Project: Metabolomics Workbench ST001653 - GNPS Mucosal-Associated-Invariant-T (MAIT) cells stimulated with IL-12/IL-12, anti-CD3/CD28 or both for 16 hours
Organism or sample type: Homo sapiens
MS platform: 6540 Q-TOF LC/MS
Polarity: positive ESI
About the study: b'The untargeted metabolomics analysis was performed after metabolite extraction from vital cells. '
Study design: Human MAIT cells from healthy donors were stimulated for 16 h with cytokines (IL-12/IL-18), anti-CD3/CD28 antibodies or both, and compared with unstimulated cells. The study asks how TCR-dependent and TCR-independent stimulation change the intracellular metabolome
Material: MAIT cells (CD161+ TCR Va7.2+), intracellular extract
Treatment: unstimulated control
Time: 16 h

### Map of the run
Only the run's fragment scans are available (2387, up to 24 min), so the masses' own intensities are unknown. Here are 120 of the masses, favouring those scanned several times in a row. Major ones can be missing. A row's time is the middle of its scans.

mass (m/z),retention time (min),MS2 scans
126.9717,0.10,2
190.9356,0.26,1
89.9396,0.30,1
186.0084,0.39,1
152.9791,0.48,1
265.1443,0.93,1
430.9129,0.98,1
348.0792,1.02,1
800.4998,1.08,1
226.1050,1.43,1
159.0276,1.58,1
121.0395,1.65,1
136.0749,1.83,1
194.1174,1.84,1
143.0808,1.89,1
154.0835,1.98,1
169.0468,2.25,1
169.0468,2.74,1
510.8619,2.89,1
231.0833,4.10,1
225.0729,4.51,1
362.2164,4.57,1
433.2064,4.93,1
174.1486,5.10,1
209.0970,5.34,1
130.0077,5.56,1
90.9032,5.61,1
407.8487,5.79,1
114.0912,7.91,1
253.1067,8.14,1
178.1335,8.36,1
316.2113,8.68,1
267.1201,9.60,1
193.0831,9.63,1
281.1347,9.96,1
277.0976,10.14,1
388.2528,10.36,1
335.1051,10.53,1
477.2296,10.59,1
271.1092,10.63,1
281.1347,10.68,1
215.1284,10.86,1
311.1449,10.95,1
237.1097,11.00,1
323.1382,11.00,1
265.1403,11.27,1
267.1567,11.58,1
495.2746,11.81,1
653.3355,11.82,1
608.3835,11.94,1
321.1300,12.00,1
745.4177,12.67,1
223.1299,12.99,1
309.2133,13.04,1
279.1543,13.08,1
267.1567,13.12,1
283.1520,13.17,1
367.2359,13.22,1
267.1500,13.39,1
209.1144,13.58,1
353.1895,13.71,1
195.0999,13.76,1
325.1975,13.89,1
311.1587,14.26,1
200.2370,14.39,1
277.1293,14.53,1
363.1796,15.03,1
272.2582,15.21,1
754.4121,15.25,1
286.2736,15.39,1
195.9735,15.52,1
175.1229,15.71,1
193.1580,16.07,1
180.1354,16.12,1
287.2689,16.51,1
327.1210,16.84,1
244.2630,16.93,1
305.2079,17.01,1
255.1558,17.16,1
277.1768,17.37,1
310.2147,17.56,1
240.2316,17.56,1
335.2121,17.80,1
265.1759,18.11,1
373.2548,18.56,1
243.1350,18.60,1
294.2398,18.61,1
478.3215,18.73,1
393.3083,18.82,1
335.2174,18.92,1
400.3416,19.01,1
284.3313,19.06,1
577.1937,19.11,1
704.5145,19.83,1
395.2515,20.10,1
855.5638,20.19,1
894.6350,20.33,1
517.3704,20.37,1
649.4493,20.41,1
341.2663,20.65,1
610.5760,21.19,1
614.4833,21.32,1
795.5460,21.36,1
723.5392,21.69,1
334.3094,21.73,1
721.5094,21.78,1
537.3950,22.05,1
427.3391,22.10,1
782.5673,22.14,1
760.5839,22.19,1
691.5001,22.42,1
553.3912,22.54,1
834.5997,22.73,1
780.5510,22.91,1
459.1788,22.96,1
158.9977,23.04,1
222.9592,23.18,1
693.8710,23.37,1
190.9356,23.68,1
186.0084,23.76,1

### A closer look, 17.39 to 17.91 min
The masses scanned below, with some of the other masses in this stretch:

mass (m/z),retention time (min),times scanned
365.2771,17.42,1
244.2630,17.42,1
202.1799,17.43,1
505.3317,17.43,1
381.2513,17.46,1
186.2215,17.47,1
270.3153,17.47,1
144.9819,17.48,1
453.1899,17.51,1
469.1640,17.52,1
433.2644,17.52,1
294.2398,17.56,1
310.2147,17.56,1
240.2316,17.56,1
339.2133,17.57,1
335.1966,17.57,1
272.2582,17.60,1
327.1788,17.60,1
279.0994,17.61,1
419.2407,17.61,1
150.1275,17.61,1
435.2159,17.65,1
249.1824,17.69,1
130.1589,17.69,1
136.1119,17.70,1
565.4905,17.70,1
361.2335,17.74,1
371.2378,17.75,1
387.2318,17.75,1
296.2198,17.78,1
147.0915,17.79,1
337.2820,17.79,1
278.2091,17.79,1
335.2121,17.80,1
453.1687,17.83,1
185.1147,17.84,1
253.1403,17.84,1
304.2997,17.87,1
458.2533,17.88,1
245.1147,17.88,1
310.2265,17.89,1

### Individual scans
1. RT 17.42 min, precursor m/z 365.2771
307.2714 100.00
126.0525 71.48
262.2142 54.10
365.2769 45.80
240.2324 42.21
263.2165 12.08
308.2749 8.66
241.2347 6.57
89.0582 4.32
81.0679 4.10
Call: Assigned product ions: 307.2714 C17H36N2NaO+, 262.2142 C15H29NNaO+, 240.2324 C15H30NO+, 126.0525 C4H9NNaO2+. [M+Na]+ of C19H38N2O3: Lauramidopropyl betaine, CCCCCCCCCCCC(=O)NCCC[N+](C)(C)CC(=O)[O-], or an isomer much like it. Estimated probability 0.91. Class: Carboxylic acids and derivatives.

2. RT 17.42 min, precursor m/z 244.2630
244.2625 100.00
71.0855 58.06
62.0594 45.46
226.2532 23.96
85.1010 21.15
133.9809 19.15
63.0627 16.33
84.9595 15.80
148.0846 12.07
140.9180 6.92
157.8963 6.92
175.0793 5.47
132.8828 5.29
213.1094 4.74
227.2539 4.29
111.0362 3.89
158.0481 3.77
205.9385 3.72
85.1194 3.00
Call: Precursor loses H2O to 226.2532. Assigned ions: 226.2532 C15H32N+, 85.1010 C6H13+, 71.0855 C5H11+, 62.0594 C2H8NO+. Likely formula C15H33NO ([M+H]+, ion C15H34NO+). Estimated probability 0.84.

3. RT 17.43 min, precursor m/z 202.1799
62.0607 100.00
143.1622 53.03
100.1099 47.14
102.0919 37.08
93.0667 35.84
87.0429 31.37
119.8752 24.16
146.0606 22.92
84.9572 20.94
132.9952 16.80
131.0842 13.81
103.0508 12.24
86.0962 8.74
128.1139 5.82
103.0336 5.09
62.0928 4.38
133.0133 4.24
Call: Likely formula C11H23NO2 ([M+H]+, ion C11H24NO2+). Much of the strong signal is not assigned to this ion.

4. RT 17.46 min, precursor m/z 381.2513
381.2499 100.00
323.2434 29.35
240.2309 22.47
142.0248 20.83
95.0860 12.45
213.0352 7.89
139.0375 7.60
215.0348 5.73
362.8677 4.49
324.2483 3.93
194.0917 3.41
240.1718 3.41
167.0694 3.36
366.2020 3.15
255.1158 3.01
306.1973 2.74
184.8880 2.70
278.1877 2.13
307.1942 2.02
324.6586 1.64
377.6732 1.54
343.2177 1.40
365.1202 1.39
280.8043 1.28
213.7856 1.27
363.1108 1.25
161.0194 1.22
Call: Elutes with scan 1, and the two masses fit one molecule, C19H38N2O3, as [M+Na]+ there and [M+K]+ here. So this ion is probably C19H38KN2O3+.

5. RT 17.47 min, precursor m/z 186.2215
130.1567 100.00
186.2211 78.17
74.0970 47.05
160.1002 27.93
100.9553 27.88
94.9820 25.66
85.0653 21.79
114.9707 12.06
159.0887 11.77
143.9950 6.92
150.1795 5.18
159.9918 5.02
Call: Ion formula C12H28N+; adduct and structure open. Much of the strong signal is not assigned to this ion.

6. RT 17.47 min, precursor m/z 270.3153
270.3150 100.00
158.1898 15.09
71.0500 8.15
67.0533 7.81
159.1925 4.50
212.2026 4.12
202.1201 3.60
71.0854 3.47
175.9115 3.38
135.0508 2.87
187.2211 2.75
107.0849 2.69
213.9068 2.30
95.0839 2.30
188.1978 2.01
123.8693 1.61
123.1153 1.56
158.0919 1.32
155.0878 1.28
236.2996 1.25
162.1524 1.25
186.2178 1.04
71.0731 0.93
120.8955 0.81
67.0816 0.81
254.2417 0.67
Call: Ion formula C18H40N+; adduct and structure open.

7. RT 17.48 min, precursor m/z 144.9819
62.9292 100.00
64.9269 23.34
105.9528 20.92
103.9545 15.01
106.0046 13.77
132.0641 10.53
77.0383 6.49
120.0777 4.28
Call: Reads as inorganic or metal-containing ion. Estimated probability 0.80.

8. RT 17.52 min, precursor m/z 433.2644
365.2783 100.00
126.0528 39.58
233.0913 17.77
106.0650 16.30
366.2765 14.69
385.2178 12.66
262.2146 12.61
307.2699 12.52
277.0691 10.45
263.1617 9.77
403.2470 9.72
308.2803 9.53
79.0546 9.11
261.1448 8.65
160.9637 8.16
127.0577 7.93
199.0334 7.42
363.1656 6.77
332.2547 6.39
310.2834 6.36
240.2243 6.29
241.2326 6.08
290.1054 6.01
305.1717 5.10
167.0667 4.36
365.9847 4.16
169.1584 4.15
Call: Unassigned.

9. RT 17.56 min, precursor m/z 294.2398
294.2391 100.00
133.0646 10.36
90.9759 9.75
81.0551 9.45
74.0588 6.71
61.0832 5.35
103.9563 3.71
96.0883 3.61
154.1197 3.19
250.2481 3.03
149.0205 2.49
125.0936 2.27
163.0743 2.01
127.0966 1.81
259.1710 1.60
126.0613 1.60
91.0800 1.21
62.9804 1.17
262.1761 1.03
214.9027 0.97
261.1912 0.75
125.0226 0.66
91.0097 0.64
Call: Ion formula probably C16H33NNaO2+. A better scan would help confirm this.

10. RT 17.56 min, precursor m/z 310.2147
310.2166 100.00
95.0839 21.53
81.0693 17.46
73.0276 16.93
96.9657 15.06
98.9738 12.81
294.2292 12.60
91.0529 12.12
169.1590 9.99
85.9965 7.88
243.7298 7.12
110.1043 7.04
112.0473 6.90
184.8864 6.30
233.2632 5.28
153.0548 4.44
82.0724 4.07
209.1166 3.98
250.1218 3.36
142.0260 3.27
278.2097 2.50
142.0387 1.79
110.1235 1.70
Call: No confident match or formula.

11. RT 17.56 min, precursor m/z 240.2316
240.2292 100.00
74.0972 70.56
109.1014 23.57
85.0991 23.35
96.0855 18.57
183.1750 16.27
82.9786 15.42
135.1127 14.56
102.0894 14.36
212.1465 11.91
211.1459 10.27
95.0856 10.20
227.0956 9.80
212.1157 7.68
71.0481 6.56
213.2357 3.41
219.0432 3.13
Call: Unknown.

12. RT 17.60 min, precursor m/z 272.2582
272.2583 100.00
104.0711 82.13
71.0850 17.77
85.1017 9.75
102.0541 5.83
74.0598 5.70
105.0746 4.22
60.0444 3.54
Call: Ion formula C16H34NO2+; adduct and structure open. Estimated probability 1.00.

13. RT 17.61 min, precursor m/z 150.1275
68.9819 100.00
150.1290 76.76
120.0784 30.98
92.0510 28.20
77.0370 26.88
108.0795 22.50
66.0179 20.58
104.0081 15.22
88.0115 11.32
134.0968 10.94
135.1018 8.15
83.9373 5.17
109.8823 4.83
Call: Precursor loses C3H6 to 108.0795. Ion formula probably C10H16N+. Much of the strong signal is not assigned to this ion.

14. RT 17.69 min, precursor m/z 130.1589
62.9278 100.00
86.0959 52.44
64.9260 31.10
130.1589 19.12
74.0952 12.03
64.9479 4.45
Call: Precursor loses C4H8 to 74.0952. Ion formula probably C8H20N+. A better scan would help confirm this. Much of the strong signal is not assigned to this ion.

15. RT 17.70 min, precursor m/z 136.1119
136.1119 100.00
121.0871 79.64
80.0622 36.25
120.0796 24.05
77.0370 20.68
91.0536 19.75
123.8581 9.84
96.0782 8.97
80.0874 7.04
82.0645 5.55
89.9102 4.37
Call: Precursor loses C2H7N to 91.0536. Ion formula C9H14N+; adduct and structure open.

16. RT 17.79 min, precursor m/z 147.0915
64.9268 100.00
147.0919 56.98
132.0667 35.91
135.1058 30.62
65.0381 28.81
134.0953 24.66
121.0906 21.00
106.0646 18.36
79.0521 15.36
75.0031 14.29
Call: Ion formula probably C9H11N2+. A better scan would help confirm this. Much of the strong signal is not assigned to this ion.

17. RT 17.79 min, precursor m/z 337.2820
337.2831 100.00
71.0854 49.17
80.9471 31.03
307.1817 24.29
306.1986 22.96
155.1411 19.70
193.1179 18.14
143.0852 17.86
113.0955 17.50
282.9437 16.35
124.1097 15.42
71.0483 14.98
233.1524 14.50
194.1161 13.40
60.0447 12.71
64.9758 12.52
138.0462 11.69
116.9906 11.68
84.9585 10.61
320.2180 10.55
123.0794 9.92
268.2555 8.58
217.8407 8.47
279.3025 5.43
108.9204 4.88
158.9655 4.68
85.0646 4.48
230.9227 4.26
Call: Not annotated.

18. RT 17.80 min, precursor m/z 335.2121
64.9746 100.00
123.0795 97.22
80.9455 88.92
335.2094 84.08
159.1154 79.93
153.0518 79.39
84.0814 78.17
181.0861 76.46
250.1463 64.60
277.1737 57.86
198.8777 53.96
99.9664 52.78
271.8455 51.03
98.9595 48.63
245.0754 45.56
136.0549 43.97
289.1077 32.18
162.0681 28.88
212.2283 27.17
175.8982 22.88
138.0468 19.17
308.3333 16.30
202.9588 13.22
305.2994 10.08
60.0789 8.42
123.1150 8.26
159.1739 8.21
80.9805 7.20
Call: No confident match or formula.

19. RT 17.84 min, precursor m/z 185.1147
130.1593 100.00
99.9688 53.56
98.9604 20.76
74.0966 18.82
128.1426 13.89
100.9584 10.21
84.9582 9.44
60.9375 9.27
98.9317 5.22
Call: Unassigned.

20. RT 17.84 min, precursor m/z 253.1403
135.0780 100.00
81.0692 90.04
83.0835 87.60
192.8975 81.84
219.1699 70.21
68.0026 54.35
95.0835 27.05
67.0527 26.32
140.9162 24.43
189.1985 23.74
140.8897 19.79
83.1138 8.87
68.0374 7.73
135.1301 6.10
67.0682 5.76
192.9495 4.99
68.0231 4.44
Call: Ion formula probably C12H22NaO4+.

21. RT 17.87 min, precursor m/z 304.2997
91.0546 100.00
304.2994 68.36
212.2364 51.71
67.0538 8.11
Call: [M]+ of C21H38N: Benzododecinium, CCCCCCCCCCCC[N+](C)(C)Cc1ccccc1, or an isomer much like it. Estimated probability 0.90. Class: Benzene and substituted derivatives. A better scan would help confirm this.

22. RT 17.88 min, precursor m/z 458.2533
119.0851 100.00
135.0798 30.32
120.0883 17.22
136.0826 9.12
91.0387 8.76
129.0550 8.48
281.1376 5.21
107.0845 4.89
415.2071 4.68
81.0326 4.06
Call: Unassigned.

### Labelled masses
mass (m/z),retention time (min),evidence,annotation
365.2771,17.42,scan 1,"Lauramidopropyl betaine or an isomer, C19H38N2O3 [M+Na]+, usually a lab contaminant"
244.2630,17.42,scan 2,probably C15H33NO [M+H]+
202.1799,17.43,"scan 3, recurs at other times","probably C11H23NO2 [M+H]+ (the spectrum may be mixed) (perhaps background, or a peak's tail)"
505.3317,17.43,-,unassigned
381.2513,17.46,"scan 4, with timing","probably [M+K]+ of the molecule that gives 365.2771 (Lauramidopropyl betaine or an isomer), usually a lab contaminant"
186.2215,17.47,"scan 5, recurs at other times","probably C12H28N+ (the spectrum may be mixed) (perhaps background, or a peak's tail)"
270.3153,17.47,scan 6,probably C18H40N+
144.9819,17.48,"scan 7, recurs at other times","probably an inorganic or metal-containing ion (perhaps background, or a peak's tail)"
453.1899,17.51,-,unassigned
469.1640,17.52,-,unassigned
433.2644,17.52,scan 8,unassigned
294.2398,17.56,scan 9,tentatively C16H33NNaO2+
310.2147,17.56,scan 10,unassigned
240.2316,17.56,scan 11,unassigned
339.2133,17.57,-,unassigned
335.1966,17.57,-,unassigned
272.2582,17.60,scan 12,C16H34NO2+
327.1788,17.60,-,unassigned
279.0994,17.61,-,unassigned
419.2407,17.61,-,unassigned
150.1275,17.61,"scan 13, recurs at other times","tentatively C10H16N+ (the spectrum may be mixed) (perhaps background, or a peak's tail)"
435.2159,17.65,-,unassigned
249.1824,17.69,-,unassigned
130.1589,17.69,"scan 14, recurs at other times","tentatively C8H20N+ (the spectrum may be mixed) (perhaps background, or a peak's tail)"
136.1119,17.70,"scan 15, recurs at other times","probably C9H14N+ (perhaps background, or a peak's tail)"
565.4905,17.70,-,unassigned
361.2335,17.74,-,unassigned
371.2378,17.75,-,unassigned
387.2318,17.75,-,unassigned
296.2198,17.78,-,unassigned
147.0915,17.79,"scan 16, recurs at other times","tentatively C9H11N2+ (the spectrum may be mixed) (perhaps background, or a peak's tail)"
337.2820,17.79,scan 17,unassigned
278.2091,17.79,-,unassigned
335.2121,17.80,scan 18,unassigned
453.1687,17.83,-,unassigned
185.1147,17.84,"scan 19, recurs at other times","unassigned (perhaps background, or a peak's tail)"
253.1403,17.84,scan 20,tentatively C12H22NaO4+
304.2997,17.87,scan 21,"likely Benzododecinium or an isomer, C21H38N [M]+, usually a lab contaminant"
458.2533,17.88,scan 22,unassigned
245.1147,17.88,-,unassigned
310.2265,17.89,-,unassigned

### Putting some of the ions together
- At 17.42 min, 2 masses probably come from one molecule, Lauramidopropyl betaine or an isomer (C19H38N2O3), usually a lab contaminant: 365.2771 [M+Na]+ and 381.2513 [M+K]+.